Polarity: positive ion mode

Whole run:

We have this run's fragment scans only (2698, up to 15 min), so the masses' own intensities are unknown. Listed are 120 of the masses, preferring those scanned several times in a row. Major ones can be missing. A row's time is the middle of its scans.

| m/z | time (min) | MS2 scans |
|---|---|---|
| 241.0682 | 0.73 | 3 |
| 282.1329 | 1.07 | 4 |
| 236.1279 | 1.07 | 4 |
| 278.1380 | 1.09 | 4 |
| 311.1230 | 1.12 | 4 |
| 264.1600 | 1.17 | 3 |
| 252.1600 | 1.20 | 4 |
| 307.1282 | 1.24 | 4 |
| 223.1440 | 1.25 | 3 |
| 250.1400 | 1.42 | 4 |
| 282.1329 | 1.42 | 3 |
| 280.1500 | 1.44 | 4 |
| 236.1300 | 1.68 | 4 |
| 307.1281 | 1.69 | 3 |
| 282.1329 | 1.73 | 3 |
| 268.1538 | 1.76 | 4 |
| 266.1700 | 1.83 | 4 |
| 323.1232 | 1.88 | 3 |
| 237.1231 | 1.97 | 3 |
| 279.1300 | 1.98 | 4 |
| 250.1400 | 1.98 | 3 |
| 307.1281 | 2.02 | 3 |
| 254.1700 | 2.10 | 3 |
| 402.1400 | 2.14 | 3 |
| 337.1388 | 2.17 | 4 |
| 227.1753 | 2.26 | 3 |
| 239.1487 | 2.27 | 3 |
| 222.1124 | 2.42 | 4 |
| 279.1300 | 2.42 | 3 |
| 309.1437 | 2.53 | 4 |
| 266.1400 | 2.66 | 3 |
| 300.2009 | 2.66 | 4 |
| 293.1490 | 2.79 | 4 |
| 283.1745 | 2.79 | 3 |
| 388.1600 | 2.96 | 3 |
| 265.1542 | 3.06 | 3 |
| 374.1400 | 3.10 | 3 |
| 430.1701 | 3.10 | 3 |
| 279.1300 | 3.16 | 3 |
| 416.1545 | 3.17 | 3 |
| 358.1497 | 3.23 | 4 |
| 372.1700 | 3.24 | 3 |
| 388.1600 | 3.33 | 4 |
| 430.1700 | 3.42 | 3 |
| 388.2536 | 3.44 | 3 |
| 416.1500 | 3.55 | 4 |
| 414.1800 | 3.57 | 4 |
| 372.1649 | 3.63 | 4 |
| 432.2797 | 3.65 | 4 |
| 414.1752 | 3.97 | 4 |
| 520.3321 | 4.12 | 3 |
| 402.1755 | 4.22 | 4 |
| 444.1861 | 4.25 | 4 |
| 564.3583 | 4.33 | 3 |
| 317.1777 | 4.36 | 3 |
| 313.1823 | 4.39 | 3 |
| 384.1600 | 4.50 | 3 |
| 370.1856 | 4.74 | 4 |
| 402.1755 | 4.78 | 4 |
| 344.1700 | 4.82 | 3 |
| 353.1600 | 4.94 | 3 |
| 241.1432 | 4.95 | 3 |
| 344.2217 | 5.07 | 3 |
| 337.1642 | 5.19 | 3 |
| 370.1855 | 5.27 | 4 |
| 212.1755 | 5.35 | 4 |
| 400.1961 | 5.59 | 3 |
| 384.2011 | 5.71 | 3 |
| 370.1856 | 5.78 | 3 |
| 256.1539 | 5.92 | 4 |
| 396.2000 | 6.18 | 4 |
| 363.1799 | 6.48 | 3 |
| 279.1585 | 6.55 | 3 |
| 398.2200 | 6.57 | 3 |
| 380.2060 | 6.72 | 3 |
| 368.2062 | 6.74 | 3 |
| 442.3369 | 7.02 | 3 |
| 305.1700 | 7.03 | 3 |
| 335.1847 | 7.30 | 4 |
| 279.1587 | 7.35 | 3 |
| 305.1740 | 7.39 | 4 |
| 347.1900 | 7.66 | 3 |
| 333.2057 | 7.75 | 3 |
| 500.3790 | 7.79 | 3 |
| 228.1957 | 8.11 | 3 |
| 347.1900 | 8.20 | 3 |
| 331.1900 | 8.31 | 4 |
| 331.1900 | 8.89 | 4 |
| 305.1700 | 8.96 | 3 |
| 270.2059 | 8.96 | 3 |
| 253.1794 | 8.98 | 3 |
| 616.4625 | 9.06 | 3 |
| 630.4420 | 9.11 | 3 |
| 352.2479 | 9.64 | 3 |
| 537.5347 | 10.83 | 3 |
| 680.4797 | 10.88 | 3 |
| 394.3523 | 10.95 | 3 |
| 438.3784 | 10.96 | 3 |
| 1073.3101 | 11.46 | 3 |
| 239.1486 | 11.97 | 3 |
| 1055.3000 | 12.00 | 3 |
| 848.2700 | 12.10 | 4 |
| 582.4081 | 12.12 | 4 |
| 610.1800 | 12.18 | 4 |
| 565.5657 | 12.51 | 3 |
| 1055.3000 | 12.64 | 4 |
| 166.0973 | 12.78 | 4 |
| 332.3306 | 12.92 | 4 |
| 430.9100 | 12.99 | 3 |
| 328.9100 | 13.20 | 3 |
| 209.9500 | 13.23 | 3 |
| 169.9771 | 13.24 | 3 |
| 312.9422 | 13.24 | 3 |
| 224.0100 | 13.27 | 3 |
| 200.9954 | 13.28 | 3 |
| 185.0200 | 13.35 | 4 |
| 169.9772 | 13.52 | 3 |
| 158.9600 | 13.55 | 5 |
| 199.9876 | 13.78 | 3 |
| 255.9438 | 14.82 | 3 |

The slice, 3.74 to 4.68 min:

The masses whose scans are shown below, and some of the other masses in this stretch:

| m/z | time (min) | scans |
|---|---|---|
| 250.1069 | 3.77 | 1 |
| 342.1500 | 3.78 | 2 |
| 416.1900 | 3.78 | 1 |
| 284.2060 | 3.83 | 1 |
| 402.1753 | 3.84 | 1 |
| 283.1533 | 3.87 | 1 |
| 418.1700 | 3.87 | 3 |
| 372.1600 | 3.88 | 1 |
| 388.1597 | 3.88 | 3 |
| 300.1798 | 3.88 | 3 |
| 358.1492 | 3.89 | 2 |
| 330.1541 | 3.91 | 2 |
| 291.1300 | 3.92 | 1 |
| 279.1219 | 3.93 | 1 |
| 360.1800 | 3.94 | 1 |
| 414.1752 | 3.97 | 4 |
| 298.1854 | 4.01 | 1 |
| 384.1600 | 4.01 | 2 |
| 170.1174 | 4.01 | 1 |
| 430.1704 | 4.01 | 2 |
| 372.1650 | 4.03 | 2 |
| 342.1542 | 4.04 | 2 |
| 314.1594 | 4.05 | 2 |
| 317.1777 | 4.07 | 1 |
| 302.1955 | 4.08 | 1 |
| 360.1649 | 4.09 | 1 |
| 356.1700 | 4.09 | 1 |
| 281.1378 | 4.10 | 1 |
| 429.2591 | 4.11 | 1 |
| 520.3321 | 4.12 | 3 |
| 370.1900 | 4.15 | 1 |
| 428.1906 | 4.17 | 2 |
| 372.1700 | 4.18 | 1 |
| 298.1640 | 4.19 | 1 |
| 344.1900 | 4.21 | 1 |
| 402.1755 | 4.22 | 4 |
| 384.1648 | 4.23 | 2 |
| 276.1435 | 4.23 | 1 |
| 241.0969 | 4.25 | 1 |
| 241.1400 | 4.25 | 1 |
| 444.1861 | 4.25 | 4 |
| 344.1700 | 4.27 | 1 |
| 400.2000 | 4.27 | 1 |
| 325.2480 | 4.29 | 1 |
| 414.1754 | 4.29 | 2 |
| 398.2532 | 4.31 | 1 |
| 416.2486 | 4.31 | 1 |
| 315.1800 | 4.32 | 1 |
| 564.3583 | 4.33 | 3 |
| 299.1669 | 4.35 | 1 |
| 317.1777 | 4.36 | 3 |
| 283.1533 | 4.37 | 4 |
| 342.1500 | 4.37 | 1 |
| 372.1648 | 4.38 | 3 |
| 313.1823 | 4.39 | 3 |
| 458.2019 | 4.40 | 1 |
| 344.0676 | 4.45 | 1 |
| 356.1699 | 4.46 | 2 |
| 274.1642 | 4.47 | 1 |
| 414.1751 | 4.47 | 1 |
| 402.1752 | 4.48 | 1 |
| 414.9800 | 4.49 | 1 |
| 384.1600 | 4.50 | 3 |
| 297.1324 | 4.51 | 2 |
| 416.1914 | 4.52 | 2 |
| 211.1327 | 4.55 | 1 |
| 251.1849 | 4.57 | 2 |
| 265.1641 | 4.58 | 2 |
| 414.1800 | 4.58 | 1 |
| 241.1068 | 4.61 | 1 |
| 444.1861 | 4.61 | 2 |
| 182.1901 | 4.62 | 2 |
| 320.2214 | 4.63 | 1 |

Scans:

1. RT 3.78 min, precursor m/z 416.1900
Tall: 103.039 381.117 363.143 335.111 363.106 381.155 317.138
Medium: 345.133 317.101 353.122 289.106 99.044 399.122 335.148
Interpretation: Fragments: 381.155 C19H25O8+, 363.143 C19H23O7+, 345.133 C19H21O6+, 335.111 C17H19O7+, 317.138 C18H21O5+, 103.039 C4H7O3+. Best ion formula, uncertain: C19H30NO9+.

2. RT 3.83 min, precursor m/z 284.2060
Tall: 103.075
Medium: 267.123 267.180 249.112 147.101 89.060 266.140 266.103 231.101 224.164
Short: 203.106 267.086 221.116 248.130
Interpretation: Neutral losses: NH3 to 267.180. Peaks explained: 267.180 C12H27O6+, 147.101 C7H15O3+, 103.075 C5H11O2+. [M+NH4]+ of C12H26O6; best candidate, uncertain: 2,5,8,11,14,17-Hexaoxaoctadecane, COCCOCCOCCOCCOCCOC. Likely class: Organooxygen compounds.
Candidates for C12H26O6 [M+NH4]+, with the chance of each:
- 2,5,8,11,14,17-Hexaoxaoctadecane, COCCOCCOCCOCCOCCOC, p=54%
- not listed, p=46%

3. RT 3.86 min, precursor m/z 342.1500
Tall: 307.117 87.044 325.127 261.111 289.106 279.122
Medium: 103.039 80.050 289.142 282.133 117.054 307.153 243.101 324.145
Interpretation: Fragments with one fitting formula: 117.054 C5H9O3+, 103.039 C4H7O3+, 87.044 C4H7O2+, 80.050 C5H6N+. No confident formula. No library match.

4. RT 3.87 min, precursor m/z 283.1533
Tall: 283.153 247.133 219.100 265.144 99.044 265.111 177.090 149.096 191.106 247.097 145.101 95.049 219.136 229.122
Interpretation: Neutral losses: 2 H2O to 247.133, 3 H2O to 229.122. Fragments: 247.133 C15H19O3+, 99.044 C5H7O2+. Likely formula C15H22O5 ([M+H]+, ion C15H23O5+).
Candidates for C15H22O5 [M+H]+, with the chance of each:
- artemisinin, CC1CCC2C(C)C(=O)OC3OC4(C)CCC1C32OO4, p=27%
- CCC1C(=O)OC2OC3(C)CCC4CCCC1C42OO3, p=7%
- CC1COC2OC3(C)CCC4C(C)C(=O)CC1C24OO3, p=6%
- CC1CCC2CC(=O)OC3(C)OC4(C)CCC1C23OO4, p=6%
- CC12CC3OC4CCC(=O)OC4CC3OC1CCCO2, p=5%
- not listed, p=49%

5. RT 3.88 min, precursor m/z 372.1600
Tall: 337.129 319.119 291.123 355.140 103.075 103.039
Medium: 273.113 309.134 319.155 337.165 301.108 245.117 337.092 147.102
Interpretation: Reads as calcium adduct ion (CaC12H32N2O6S+).

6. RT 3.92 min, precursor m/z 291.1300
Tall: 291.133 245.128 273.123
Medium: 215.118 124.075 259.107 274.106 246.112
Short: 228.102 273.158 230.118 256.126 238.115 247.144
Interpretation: Fragments with one fitting formula: 124.075 C7H10NO+. No confident formula. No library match.

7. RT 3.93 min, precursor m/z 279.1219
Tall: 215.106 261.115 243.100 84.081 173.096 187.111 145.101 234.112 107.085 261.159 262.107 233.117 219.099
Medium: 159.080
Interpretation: Neutral losses: 2 H2O to 243.100, CH2O2 to 233.117, CH2O2 + H2O to 215.106. Fragments with one fitting formula: 107.085 C8H11+, 84.081 C5H10N+. No confident formula. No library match.

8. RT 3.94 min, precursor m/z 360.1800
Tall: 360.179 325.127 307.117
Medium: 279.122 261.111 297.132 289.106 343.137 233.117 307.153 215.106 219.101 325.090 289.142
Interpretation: No confident formula. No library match.

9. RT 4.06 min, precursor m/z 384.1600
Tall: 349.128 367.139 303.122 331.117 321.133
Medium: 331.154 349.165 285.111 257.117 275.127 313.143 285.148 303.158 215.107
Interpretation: Reads as calcium adduct ion (CaC13H32N2O6S+).

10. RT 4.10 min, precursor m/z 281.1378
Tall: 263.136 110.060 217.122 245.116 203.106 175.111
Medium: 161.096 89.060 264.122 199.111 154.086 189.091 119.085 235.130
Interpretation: Neutral losses: 2 H2O to 245.116, CH2O2 + H2O to 217.122, C6H10O5 to 119.085. Fragments with one fitting formula: 119.085 C9H11+, 110.060 C6H8NO+, 89.060 C4H9O2+. No confident formula. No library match.

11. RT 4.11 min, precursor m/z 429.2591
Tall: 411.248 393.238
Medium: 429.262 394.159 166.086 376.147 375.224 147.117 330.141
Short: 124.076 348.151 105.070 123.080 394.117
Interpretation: Neutral losses: H2O to 411.248, 2 H2O to 393.238. Assigned ions: 411.248 C21H35N2O6+, 393.238 C21H33N2O5+, 166.086 C9H12NO2+, 147.117 C11H15+. Likely formula C21H36N2O7 ([M+H]+, ion C21H37N2O7+).

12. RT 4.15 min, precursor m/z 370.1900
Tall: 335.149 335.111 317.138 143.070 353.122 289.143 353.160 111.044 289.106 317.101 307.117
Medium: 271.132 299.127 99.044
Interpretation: Reads as calcium adduct ion (CaC17H32NO5+).

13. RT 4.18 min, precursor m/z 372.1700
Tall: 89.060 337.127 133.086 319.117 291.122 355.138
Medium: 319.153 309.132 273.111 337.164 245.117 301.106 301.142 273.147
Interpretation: Reads as calcium adduct ion (CaC16H30NO6+). A better scan would help confirm this.

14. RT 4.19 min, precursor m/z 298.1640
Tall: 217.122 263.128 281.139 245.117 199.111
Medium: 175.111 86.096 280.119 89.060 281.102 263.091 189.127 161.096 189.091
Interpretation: Assigned product ions: 281.139 C15H21O5+, 263.128 C15H19O4+, 245.117 C15H17O3+, 217.122 C14H17O2+. The ion is C15H24NO5+.

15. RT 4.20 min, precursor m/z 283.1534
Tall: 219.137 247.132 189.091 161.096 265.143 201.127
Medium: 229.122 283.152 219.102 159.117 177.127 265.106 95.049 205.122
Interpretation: Assigned product ions: 247.132 C15H19O3+, 219.137 C14H19O2+, 189.091 C12H13O2+. Tentative: artemisinin (C15H22O5, [M+H]+), CC1CCC2C(C)C(=O)OC3OC4(C)CCC1C32OO4, or a close isomer.

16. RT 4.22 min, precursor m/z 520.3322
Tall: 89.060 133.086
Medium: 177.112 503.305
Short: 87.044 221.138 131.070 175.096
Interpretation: Assigned ions: 503.305 C22H47O12+, 177.112 C8H17O4+, 89.060 C4H9O2+. [M+NH4]+, C22H46O12, OCCOCCOCCOCCOCCOCCOCCOCCOCCOCCOCCO, undecaethylene glycol [level 2]

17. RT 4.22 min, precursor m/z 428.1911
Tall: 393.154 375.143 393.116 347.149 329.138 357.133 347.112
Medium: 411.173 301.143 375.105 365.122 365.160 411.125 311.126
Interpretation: Assigned ions: 393.154 C20H25O8+, 375.143 C20H23O7+, 347.149 C19H23O6+. Likely formula C20H26O9 ([M+NH4]+, ion C20H30NO9+).

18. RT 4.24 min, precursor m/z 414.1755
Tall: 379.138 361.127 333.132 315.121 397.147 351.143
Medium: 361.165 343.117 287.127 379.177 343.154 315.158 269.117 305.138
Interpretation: Assigned product ions: 397.147 C19H25O9+, 379.138 C19H23O8+, 361.127 C19H21O7+, 351.143 C18H23O7+, 333.132 C18H21O6+, 315.121 C18H19O5+. Likely formula C19H24O9 ([M+NH4]+, ion C19H28NO9+).

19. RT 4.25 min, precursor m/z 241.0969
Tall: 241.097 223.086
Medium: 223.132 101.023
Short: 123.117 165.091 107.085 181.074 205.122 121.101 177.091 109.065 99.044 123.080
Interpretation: Neutral losses: H2O to 223.086. Fragment formulas: 223.086 C14H11N2O+, 109.065 C7H9O+, 99.044 C5H7O2+. Tentatively O=C(O)CCc1nccc2c1[nH]c1ccccc12 or a related isomer (C14H12N2O2, [M+H]+).
Candidates for C14H12N2O2 [M+H]+, with the chance of each:
- O=C(O)CCc1nccc2c1[nH]c1ccccc12, p=10%
- not listed, p=90%

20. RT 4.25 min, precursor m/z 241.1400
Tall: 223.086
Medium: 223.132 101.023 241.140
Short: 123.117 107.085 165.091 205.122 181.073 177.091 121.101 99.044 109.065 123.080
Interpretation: No confident formula. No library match.

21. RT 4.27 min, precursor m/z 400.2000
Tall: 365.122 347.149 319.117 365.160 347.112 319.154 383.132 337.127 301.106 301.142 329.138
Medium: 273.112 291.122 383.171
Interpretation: No confident formula. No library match.

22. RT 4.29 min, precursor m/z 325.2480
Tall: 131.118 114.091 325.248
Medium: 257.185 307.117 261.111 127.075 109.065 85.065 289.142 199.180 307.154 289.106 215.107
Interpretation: Neutral losses: C5H8 to 257.185. Fragment formulas: 131.118 C6H15N2O+, 114.091 C6H12NO+. Best ion formula, uncertain: C18H33N2O3+.

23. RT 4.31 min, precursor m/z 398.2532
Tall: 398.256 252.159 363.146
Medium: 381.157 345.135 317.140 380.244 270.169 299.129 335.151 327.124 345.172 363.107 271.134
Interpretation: No confident formula. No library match.

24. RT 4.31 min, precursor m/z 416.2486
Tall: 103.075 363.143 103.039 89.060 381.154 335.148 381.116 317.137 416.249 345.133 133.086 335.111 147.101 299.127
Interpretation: The ion is C17H38NO10+. A better scan would help confirm this. Some main peaks are unassigned, so the spectrum may be mixed.

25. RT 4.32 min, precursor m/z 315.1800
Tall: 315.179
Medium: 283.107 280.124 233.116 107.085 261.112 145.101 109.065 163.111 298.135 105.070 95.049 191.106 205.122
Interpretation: Peaks explained: 233.116 C14H17O3+, 163.111 C11H15O+, 109.065 C7H9O+, 107.085 C8H11+, 105.070 C8H9+, 95.049 C6H7O+. Best ion formula, uncertain: C16H27O6+.

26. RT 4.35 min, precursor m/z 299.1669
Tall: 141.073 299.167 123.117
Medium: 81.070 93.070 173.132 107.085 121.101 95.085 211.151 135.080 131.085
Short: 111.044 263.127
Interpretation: Ranked ion formulas (unconfirmed): C16H27O3S+, score 0.79. If C16H27O3S+: fragment formulas: 173.132 C13H17+, 141.073 C8H13S+, 123.117 C9H15+, 107.085 C8H11+, 93.070 C7H9+, 81.070 C6H9+. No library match.

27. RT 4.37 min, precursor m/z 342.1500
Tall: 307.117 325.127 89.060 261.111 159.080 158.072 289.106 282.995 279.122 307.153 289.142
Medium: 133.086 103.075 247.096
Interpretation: Reads as calcium adduct ion (CaC11H30N2O5S+).

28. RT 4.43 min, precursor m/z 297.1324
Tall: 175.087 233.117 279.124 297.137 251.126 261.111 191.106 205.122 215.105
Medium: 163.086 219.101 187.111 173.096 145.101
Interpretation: Neutral losses: 2 H2O to 261.111, CH2O2 to 251.126, CH2O2 + H2O to 233.117. No confident formula. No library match.

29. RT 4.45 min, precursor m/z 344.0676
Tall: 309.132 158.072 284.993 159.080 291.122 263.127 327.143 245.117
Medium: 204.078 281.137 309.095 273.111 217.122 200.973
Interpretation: Reads as calcium adduct ion (CaC9H22NO8S+).

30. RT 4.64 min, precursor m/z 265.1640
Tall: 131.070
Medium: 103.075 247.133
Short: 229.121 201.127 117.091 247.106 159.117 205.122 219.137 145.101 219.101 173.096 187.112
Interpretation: Assigned product ions: 131.070 C6H11O3+, 103.075 C5H11O2+. Likely formula C12H24O6 ([M+H]+, ion C12H25O6+).
Candidates for C12H24O6 [M+H]+, with the chance of each:
- 18-Crown-6, C1COCCOCCOCCOCCOCCO1, p=19%
- CC(O)COC(C)COC(C)COC(C)C(=O)O (in silico), p=4%
- 2-[2-(2-hydroxypropoxy)propoxy]propyl 2-hydroxypropanoate, CC(O)COC(C)COC(C)COC(=O)C(C)O, p=3%
- not listed, p=74%

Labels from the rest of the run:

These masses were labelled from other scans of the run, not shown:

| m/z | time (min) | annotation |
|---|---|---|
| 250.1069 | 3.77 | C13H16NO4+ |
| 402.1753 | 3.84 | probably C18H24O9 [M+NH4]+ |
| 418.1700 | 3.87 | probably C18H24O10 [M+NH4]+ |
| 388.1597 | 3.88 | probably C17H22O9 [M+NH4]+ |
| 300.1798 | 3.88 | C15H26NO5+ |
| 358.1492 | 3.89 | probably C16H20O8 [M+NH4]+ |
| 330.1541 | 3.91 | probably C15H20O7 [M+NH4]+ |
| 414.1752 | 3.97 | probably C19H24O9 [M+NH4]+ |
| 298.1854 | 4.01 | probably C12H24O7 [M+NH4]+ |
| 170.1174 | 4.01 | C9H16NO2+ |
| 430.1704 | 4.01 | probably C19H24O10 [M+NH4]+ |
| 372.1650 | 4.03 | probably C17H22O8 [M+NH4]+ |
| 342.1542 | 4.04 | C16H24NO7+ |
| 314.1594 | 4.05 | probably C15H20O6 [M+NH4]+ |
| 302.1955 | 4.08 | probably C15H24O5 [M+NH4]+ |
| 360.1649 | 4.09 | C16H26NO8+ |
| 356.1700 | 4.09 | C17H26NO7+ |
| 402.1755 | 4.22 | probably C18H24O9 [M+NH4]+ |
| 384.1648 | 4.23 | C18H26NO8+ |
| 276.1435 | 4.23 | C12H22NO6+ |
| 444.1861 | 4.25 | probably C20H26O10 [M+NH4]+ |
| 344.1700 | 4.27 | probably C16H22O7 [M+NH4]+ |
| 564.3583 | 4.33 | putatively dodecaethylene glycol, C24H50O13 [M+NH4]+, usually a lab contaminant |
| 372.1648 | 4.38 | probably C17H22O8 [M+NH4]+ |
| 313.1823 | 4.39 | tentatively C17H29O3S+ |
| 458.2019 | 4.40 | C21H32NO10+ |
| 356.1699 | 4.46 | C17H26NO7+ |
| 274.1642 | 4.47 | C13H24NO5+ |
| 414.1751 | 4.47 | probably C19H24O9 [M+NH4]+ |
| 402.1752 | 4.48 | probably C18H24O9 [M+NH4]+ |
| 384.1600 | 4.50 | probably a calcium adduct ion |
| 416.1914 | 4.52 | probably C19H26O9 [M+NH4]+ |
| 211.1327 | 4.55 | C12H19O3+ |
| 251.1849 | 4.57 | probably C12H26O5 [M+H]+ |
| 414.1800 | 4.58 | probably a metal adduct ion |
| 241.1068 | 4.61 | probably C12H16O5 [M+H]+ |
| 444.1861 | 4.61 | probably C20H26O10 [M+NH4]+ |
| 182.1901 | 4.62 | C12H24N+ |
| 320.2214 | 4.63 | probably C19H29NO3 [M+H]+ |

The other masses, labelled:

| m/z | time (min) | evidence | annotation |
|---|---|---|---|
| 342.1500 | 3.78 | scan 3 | no label |
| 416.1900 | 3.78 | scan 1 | tentatively C19H30NO9+ |
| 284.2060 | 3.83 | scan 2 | tentatively 2,5,8,11,14,17-Hexaoxaoctadecane, C12H26O6 [M+NH4]+, usually a lab contaminant |
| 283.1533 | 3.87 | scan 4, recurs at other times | probably C15H22O5 [M+H]+ (perhaps background, or a peak's tail) |
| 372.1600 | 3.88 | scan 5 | probably a calcium adduct ion |
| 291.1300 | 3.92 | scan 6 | no label |
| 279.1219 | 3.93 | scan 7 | no label |
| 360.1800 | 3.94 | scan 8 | no label |
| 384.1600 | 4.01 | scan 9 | probably a calcium adduct ion |
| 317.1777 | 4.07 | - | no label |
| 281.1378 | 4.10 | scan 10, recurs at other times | no label (perhaps background, or a peak's tail) |
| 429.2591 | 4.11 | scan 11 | probably C21H36N2O7 [M+H]+ |
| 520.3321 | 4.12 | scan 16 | putatively undecaethylene glycol, C22H46O12 [M+NH4]+, usually a lab contaminant |
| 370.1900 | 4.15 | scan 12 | probably a calcium adduct ion |
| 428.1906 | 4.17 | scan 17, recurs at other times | probably C20H26O9 [M+NH4]+ (perhaps background, or a peak's tail) |
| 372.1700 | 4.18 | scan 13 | probably a calcium adduct ion |
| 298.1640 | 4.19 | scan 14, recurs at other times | C15H24NO5+ (perhaps background, or a peak's tail) |
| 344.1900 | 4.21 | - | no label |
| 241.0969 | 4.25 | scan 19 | tentatively O=C(O)CCc1nccc2c1[nH]c1ccccc12 or an isomer, C14H12N2O2 [M+H]+ |
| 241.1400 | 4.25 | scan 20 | no label |
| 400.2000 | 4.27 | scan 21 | no label |
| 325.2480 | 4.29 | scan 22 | tentatively C18H33N2O3+ |
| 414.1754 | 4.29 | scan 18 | probably C19H24O9 [M+NH4]+ |
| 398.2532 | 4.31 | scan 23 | no label |
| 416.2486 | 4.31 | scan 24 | probably C17H38NO10+ (the spectrum may be mixed) |
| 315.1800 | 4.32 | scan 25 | tentatively C16H27O6+ |
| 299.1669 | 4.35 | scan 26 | no label |
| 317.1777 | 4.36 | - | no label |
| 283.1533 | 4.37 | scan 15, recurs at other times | tentatively artemisinin or an isomer, C15H22O5 [M+H]+ (perhaps background, or a peak's tail) |
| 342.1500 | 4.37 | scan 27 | probably a calcium adduct ion |
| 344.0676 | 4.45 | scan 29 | probably a calcium adduct ion |
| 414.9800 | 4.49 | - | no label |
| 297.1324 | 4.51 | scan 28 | no label |
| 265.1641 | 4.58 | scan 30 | probably C12H24O6 [M+H]+ |